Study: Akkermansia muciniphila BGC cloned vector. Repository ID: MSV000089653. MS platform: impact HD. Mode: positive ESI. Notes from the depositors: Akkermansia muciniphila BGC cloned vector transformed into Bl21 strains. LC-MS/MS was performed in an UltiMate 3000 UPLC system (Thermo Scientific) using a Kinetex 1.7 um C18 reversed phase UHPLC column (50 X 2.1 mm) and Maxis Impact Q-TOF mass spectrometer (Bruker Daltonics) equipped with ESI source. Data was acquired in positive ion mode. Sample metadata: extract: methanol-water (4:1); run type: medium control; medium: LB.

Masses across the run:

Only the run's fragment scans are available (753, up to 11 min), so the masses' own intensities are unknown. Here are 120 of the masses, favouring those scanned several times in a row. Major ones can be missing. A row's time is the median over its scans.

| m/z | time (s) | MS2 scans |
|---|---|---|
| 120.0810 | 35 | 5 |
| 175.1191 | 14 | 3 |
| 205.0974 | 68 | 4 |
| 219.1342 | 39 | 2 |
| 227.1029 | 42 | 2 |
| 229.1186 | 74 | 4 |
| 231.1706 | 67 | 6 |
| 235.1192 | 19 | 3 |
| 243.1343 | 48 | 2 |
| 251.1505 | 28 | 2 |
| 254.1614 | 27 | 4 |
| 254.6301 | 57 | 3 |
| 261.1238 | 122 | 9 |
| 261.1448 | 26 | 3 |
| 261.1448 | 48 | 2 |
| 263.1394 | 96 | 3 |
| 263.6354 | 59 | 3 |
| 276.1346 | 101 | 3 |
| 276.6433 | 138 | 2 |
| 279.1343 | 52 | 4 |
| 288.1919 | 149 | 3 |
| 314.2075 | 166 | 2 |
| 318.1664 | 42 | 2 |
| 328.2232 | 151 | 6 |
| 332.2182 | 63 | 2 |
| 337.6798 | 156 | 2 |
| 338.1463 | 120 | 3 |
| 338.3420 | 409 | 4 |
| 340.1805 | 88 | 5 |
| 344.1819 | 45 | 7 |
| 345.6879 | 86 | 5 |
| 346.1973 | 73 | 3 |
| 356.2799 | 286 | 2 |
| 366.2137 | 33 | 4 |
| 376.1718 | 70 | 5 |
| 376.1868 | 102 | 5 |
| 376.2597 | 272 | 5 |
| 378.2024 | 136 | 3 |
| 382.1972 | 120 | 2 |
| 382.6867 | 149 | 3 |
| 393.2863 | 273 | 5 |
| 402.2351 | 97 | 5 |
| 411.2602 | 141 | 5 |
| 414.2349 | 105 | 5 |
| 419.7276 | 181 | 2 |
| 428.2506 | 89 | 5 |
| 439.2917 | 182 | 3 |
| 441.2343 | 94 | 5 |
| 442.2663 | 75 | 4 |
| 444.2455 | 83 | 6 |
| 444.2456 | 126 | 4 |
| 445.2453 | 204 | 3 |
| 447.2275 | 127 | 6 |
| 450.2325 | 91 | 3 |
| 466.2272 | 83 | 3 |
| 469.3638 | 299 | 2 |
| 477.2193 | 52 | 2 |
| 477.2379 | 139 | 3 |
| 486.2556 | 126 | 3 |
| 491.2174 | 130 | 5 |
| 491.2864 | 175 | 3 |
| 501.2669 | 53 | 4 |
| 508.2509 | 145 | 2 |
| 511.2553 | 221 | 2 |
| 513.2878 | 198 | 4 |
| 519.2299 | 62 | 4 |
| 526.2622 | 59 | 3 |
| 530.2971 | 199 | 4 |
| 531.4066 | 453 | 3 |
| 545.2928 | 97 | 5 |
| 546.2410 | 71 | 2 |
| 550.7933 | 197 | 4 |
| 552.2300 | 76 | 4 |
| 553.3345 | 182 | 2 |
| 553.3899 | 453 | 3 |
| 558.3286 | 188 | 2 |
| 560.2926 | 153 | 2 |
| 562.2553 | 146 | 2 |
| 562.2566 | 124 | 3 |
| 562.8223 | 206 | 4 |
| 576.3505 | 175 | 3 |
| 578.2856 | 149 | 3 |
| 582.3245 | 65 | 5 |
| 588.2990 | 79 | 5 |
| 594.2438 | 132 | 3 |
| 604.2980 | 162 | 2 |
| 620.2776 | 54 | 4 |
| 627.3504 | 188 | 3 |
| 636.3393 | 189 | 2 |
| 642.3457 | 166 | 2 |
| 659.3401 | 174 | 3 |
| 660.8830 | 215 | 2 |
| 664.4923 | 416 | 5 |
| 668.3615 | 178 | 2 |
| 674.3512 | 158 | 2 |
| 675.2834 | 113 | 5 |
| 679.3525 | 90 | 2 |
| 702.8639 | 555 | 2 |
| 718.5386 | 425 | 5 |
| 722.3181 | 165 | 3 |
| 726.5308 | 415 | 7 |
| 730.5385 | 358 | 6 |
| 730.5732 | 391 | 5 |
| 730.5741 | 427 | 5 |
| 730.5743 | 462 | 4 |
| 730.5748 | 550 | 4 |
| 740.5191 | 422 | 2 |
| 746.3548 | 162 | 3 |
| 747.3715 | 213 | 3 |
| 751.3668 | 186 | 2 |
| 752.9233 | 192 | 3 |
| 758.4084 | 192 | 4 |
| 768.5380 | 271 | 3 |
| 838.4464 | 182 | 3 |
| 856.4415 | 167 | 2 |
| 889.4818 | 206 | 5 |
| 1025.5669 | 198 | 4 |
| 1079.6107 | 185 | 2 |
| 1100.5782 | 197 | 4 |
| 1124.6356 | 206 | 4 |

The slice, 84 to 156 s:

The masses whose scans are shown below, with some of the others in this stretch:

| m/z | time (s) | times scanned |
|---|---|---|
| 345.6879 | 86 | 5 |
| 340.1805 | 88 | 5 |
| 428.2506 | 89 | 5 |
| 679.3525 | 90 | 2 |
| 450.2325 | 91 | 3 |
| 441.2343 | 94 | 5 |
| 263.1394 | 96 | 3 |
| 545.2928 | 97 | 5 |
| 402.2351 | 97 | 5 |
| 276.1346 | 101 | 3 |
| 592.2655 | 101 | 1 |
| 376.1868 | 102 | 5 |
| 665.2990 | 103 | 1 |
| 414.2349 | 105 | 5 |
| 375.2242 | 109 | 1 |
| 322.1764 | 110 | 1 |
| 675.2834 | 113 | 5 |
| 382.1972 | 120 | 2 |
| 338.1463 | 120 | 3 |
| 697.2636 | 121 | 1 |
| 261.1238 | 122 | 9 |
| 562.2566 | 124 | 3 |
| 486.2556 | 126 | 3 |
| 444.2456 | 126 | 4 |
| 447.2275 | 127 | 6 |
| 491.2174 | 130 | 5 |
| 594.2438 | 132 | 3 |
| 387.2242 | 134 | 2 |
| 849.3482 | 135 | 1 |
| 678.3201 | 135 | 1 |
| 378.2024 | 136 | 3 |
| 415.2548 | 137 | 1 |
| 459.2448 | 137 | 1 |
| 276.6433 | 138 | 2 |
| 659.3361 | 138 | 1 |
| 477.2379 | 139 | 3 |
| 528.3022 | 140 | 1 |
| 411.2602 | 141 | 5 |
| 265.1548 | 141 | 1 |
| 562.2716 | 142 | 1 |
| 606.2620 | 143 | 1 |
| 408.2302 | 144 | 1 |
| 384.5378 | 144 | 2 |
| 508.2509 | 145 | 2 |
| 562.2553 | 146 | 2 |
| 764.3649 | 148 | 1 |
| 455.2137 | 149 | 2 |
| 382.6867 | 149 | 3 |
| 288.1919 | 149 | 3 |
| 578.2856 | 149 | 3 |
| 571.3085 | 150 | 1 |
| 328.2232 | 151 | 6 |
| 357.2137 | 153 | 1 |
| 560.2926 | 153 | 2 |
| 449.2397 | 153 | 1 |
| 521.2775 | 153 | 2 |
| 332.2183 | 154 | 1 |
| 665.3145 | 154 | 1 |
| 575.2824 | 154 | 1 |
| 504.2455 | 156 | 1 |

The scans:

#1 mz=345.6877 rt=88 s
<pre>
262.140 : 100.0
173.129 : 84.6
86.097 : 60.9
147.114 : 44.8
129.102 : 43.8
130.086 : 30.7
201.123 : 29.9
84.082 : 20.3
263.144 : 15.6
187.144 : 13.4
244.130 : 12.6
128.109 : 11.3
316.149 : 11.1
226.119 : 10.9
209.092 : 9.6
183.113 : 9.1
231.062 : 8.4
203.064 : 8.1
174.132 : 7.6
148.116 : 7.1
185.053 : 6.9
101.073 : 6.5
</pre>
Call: By mass alone: 129.102 C6H13N2O+.

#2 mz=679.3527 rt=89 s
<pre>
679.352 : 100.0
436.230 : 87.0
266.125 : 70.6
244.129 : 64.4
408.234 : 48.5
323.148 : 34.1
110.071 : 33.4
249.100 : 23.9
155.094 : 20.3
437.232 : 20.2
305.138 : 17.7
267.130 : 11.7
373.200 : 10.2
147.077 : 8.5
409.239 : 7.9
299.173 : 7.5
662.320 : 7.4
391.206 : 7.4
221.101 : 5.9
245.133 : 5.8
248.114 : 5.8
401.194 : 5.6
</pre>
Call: Ion C29H47N10O9+, likely [M+H]+ of C29H46N10O9; structure open. Likely class: Polypeptides.
Candidates for C29H46N10O9 [M+H]+, with the chance of each: 0.46 CC(C)CC(NC(=O)CNC(=O)C(CCC(N)=O)NC(=O)C(N)Cc1cnc[nH]1)C(=O)N1CCCC1C(=O)NC(CCC(N)=O)C(=O)O; 0.05 CCC(C)C(NC(=O)CNC(=O)C(CCC(N)=O)NC(=O)C(N)Cc1cnc[nH]1)C(=O)N1CCCC1C(=O)NC(CCC(N)=O)C(=O)O (in silico); 0.49 other

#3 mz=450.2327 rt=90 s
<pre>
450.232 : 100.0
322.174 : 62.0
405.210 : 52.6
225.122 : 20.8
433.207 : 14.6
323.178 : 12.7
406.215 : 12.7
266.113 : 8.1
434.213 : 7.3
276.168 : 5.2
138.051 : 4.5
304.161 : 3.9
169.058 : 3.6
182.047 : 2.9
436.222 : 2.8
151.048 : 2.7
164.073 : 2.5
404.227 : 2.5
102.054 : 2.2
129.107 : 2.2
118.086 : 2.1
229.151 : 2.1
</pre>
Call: Ion C19H33N5NaO6+, likely [M+Na]+ of C19H33N5O6; structure open. Likely class: Polypeptides.
Candidates for C19H33N5O6 [M+Na]+, with the chance of each: 0.14 CC(C)CC(NC(=O)C(C)N)C(=O)N1CCCC1C(=O)NC(CCC(N)=O)C(=O)O (in silico); 0.05 CCC(C)C(NC(=O)C(C)N)C(=O)N1CCCC1C(=O)NC(CCC(N)=O)C(=O)O (in silico); 0.81 other

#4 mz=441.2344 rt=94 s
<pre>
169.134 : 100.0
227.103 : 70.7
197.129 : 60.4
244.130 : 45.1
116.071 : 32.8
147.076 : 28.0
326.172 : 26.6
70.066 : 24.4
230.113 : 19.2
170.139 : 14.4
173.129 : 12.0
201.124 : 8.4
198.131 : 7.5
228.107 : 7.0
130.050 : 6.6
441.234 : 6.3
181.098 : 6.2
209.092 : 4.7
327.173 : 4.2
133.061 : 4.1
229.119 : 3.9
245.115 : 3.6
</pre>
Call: Ion C20H33N4O7+, likely [M+H]+ of C20H32N4O7; structure open.
Candidates for C20H32N4O7 [M+H]+, with the chance of each: 0.14 CC(C)C(NC(=O)C1CCCN1)C(=O)NC(CCC(=O)O)C(=O)N1CCCC1C(=O)O (in silico); 0.86 other

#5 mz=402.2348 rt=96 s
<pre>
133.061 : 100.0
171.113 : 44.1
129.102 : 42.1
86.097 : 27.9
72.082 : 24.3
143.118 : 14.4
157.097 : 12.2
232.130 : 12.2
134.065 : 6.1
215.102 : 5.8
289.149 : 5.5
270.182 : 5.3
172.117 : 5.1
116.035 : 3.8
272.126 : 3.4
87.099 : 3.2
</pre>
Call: Ion C17H32N5O6+, likely [M+H]+ of C17H31N5O6; structure open. Likely class: Polypeptides.
Candidates for C17H31N5O6 [M+H]+, with the chance of each: 0.07 CC(C)CC(N)C(=O)NCC(=O)NC(C(=O)NC(CC(N)=O)C(=O)O)C(C)C (in silico); 0.06 CCC(C)C(N)C(=O)NCC(=O)NC(C(=O)NC(CC(N)=O)C(=O)O)C(C)C (in silico); 0.87 other

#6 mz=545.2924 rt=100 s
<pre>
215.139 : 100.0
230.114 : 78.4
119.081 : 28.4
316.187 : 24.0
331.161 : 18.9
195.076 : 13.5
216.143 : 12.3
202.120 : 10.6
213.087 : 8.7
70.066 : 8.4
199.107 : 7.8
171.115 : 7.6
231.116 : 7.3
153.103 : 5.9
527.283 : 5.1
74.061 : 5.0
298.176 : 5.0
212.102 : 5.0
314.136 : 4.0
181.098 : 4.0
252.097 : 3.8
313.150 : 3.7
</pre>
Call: Ion C23H41N6O9+, likely [M+H]+ of C23H40N6O9; structure open. Likely class: Carboxylic acids and derivatives.
Candidates for C23H40N6O9 [M+H]+, with the chance of each: 0.22 CC(C)C(NC(=O)C1CCCN1C(=O)C(NC(=O)C(CCC(N)=O)NC(=O)C(N)C(C)O)C(C)O)C(=O)O (in silico); 0.78 other

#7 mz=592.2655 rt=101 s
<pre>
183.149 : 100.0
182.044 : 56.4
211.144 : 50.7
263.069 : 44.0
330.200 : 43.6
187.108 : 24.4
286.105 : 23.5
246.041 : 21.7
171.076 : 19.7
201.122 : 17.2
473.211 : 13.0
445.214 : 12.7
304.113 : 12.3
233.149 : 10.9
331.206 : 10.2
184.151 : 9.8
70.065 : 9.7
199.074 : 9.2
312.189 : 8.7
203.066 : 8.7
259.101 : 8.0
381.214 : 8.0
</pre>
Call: By mass alone: 70.065 C4H8N+.

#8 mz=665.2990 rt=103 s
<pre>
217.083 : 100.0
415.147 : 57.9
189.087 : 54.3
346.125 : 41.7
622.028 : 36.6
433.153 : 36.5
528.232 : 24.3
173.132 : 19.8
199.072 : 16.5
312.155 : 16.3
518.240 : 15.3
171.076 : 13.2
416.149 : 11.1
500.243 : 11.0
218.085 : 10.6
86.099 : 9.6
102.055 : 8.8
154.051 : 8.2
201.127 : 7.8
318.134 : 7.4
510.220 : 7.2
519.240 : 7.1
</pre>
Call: Ion C26H45N6O14+, likely [M+H]+ of C26H44N6O14; structure open. Likely class: Polypeptides.

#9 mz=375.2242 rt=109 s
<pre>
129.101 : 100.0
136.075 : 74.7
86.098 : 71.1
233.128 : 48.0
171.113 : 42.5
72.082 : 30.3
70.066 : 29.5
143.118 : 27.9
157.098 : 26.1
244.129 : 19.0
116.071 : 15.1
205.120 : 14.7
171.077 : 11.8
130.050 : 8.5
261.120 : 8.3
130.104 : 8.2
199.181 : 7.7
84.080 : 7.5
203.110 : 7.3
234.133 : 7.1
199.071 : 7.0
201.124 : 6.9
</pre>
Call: Ion formula probably C16H31N4O6+.

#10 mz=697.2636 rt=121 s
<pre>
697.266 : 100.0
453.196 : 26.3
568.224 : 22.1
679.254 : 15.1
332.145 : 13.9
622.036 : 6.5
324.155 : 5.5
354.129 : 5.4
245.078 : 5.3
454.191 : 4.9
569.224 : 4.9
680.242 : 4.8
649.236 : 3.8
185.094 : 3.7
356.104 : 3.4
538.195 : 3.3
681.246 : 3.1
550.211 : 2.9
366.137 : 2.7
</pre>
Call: Formula only (level 4): C33H40ClF3N4O7, [M+H]+.

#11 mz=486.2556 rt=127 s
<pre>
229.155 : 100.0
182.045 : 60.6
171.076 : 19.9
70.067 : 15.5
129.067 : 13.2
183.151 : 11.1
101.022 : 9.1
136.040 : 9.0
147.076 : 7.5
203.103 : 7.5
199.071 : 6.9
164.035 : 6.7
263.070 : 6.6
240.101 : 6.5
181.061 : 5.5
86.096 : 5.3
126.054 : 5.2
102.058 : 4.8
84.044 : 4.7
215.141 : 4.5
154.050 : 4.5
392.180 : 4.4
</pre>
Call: Ion C21H36N5O8+, likely [M+H]+ of C21H35N5O8; structure open.

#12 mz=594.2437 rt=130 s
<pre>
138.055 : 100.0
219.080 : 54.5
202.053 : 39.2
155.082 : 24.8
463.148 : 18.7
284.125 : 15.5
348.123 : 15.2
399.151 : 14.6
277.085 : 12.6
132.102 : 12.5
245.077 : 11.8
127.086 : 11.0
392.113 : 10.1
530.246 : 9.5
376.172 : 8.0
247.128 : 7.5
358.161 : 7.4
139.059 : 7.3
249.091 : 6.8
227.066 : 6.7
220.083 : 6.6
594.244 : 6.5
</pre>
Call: Ion C23H40N5O11S+, likely [M+H]+ of C23H39N5O11S; structure open.

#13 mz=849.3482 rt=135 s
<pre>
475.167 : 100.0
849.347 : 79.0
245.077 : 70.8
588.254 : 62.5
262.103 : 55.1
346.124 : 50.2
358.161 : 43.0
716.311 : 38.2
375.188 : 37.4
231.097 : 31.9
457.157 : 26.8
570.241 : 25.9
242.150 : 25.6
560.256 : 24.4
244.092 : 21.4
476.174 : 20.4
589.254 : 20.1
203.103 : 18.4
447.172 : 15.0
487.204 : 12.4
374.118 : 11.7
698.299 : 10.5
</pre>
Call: Ion formula probably C33H53N8O18+.

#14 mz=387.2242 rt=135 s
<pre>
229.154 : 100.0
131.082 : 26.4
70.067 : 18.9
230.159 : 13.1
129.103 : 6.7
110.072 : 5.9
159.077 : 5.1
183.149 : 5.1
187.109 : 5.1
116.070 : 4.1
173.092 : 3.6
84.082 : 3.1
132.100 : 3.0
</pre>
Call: Ion C17H31N4O6+, likely [M+H]+ of C17H30N4O6; structure open.
Candidates for C17H30N4O6 [M+H]+, with the chance of each: 0.05 CC(C)CC(NC(=O)C1CCCN1C(=O)C(C)NC(=O)C(N)CO)C(=O)O (in silico); 0.05 CCC(C)C(NC(=O)C1CCCN1C(=O)C(C)NC(=O)C(N)CO)C(=O)O (in silico); 0.90 other

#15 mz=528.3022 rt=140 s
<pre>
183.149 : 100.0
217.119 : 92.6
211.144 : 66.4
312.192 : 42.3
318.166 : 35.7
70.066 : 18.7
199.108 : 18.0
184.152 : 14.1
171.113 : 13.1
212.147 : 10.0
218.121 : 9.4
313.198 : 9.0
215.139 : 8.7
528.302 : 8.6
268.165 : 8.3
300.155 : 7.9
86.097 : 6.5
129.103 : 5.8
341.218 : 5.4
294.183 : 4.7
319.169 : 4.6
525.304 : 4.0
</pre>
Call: Ion C24H42N5O8+, likely [M+H]+ of C24H41N5O8; structure open. Likely class: Polypeptides.
Candidates for C24H41N5O8 [M+H]+, with the chance of each: 0.13 CC(C)CC(NC(=O)C1CCCN1)C(=O)NC(C(=O)N1CCCC1C(=O)NC(C(=O)O)C(C)O)C(C)O (in silico); 0.05 CCC(C)C(NC(=O)C1CCCN1)C(=O)NC(C(=O)N1CCCC1C(=O)NC(C(=O)O)C(C)O)C(C)O (in silico); 0.82 other

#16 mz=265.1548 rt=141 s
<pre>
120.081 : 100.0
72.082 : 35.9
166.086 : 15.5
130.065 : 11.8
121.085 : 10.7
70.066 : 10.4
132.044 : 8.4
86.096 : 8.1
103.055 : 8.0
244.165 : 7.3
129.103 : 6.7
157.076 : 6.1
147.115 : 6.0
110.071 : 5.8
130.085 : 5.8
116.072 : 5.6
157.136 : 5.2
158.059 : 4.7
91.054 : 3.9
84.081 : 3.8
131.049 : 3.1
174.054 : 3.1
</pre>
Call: Ion C14H21N2O3+, likely [M+H]+ of C14H20N2O3; structure open. Likely class: Carboxylic acids and derivatives.

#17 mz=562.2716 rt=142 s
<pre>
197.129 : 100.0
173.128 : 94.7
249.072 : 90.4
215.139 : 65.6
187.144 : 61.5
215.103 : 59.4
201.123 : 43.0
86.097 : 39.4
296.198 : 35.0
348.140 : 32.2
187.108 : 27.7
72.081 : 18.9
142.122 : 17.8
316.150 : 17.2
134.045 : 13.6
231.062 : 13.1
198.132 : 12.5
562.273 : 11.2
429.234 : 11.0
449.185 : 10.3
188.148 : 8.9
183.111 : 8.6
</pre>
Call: Ion C23H40N5O11+, likely [M+H]+ of C23H39N5O11; structure open.

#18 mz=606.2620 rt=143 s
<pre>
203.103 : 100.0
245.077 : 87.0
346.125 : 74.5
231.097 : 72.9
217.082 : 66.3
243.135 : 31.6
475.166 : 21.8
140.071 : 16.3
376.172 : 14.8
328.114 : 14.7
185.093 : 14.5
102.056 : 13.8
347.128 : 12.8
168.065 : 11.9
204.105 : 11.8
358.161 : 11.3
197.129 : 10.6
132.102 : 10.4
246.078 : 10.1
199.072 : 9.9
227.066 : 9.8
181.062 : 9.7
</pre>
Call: Ion C24H40N5O13+, likely [M+H]+ of C24H39N5O13; structure open. Likely class: Carboxylic acids and derivatives.
Candidates for C24H39N5O13 [M+H]+, with the chance of each: 0.06 CCC(C)C(NC(=O)C(CCC(=O)O)NC(=O)C(CC(=O)O)NC(=O)C(CCC(=O)O)NC(=O)C(N)C(C)O)C(=O)O (in silico); 0.04 CC(C)CC(NC(=O)C(CCC(=O)O)NC(=O)C(CC(=O)O)NC(=O)C(CCC(=O)O)NC(=O)C(N)C(C)O)C(=O)O (in silico); 0.90 other

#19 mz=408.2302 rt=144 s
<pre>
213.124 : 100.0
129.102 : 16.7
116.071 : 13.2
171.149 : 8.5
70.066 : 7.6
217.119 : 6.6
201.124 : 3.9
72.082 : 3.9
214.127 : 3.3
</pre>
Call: By mass alone: 129.102 C6H13N2O+, 116.071 C5H10NO2+.

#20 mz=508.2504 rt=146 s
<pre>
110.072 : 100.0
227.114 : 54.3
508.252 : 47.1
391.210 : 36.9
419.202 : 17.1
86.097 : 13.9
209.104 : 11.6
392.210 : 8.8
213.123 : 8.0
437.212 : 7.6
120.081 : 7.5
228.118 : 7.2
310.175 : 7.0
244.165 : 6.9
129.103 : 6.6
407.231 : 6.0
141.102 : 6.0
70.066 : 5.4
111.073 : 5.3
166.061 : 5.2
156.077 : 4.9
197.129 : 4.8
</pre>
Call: Ion C22H34N7O7+, likely [M+H]+ of C22H33N7O7; structure open.
Candidates for C22H33N7O7 [M+H]+, with the chance of each: 0.21 CCC(C)C(NC(=O)CNC(=O)C1CCC(=O)N1)C(=O)NC(Cc1cnc[nH]1)C(=O)NC(C)C(=O)O (in silico); 0.79 other

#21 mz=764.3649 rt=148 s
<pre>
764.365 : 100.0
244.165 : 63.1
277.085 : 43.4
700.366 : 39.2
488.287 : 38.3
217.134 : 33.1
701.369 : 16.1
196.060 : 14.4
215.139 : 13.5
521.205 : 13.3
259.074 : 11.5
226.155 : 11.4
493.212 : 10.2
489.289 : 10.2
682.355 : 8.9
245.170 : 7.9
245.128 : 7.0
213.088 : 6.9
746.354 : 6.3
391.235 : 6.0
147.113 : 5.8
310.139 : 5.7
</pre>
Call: Ion C35H54N7O10S+, likely [M+H]+ of C35H53N7O10S; structure open.

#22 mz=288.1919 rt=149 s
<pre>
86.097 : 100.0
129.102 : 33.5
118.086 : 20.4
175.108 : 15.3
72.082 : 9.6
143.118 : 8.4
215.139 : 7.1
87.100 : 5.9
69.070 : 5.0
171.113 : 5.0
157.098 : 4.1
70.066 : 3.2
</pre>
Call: Ion C13H26N3O4+, likely [M+H]+ of C13H25N3O4; structure open.
Candidates for C13H25N3O4 [M+H]+, with the chance of each: 0.14 Ile-Gly-Val, CCC(C)C(N)C(=O)NCC(=O)NC(C(=O)O)C(C)C; 0.86 other

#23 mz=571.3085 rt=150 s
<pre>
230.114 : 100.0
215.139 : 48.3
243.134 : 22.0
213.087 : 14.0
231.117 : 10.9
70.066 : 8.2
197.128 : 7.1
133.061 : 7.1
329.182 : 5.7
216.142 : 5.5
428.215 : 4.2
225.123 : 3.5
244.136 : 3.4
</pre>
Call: Ion C25H43N6O9+, likely [M+H]+ of C25H42N6O9; structure open. Likely class: Polypeptides.
Candidates for C25H42N6O9 [M+H]+, with the chance of each: 0.49 CCC(C)C(NC(=O)C(N)CCC(=O)O)C(=O)NC(C(=O)N1CCCC1C(=O)NC(CC(N)=O)C(=O)O)C(C)C; 0.51 other

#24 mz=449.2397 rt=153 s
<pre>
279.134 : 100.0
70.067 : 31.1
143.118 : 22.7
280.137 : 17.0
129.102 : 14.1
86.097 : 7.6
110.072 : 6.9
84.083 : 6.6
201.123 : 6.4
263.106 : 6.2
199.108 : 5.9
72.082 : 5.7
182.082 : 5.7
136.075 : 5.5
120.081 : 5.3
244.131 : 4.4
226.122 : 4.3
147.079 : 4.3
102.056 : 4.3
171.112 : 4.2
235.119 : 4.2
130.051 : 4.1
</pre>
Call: Ion C22H33N4O6+, likely [M+H]+ of C22H32N4O6; structure open. Likely class: Polypeptides.

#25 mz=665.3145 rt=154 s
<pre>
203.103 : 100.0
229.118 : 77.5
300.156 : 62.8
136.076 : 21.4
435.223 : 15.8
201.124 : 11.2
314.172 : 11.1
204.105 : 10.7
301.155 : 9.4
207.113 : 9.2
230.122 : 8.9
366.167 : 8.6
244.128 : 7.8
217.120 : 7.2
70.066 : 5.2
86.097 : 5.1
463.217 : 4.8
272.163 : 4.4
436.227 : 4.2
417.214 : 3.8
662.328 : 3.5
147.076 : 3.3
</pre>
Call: Ion C30H45N6O11+, likely [M+H]+ of C30H44N6O11; structure open.
Candidates for C30H44N6O11 [M+H]+, with the chance of each: 0.17 CC(C)CC(N)C(=O)NC(CC(=O)O)C(=O)NC(C)C(=O)NC(Cc1ccc(O)cc1)C(=O)N1CCCC1C(=O)NC(CO)C(=O)O (in silico); 0.83 other

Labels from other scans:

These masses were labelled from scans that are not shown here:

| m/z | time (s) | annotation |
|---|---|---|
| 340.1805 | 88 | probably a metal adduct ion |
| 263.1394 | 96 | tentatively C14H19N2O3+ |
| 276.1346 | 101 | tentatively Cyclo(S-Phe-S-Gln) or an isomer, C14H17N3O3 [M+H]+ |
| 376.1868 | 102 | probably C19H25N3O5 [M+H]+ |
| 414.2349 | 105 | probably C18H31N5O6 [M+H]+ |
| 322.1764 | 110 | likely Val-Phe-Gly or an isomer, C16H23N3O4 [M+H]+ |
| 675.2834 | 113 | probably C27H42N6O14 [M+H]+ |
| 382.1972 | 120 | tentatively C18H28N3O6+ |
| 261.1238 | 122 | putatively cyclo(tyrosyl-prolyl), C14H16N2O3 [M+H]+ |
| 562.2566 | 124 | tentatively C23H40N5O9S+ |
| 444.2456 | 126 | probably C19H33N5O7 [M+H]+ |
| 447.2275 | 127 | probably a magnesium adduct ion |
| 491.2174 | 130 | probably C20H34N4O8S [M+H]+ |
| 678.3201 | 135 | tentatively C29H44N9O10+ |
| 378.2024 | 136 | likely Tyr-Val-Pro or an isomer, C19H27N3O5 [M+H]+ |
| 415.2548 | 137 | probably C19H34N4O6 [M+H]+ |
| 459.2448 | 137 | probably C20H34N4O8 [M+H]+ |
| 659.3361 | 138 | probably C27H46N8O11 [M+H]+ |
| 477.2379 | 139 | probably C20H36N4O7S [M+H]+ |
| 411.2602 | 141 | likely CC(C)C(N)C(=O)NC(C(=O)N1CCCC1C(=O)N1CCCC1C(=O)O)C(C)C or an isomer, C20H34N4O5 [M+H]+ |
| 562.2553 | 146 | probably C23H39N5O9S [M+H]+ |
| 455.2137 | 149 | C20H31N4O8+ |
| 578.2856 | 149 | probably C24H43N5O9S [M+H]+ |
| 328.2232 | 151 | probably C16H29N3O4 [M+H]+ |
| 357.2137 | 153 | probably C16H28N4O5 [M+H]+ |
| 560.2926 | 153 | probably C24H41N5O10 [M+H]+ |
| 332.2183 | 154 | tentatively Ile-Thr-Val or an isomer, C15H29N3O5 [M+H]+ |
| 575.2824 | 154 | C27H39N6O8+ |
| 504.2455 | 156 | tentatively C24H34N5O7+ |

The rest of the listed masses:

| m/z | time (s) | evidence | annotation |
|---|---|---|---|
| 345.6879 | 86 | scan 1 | no label |
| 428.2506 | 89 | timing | probably [M+H]+ of the molecule that gives 450.2325 (C19H33N5O6) |
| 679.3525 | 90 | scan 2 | probably C29H46N10O9 [M+H]+ |
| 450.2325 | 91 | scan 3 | probably C19H33N5O6 [M+Na]+ |
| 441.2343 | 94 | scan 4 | probably C20H32N4O7 [M+H]+ |
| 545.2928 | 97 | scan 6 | probably C23H40N6O9 [M+H]+ |
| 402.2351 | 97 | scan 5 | probably C17H31N5O6 [M+H]+ |
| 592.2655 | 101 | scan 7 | no label |
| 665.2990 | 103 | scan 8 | probably C26H44N6O14 [M+H]+ |
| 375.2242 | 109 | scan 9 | tentatively C16H31N4O6+ |
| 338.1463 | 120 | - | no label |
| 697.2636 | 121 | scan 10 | probably C33H40ClF3N4O7 [M+H]+ |
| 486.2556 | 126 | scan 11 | probably C21H35N5O8 [M+H]+ |
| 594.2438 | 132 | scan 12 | probably C23H39N5O11S [M+H]+ |
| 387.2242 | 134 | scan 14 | probably C17H30N4O6 [M+H]+ |
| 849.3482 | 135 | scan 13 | tentatively C33H53N8O18+ |
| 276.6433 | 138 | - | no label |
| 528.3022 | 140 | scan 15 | probably C24H41N5O8 [M+H]+ |
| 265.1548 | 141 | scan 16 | probably C14H20N2O3 [M+H]+ |
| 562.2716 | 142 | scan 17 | probably C23H39N5O11 [M+H]+ |
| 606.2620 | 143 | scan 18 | probably C24H39N5O13 [M+H]+ |
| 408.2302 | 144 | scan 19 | no label |
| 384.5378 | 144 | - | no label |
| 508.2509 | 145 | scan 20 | probably C22H33N7O7 [M+H]+ |
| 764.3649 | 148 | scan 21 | probably C35H53N7O10S [M+H]+ |
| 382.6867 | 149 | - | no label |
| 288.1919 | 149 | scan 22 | probably C13H25N3O4 [M+H]+ |
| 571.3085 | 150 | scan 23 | probably C25H42N6O9 [M+H]+ |
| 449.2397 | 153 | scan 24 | probably C22H32N4O6 [M+H]+ |
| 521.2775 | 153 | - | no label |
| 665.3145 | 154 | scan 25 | probably C30H44N6O11 [M+H]+ |

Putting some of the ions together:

- At 91 s, 2 masses probably come from one molecule, C19H33N5O6: 450.2325 [M+Na]+ and 428.2506 [M+H]+.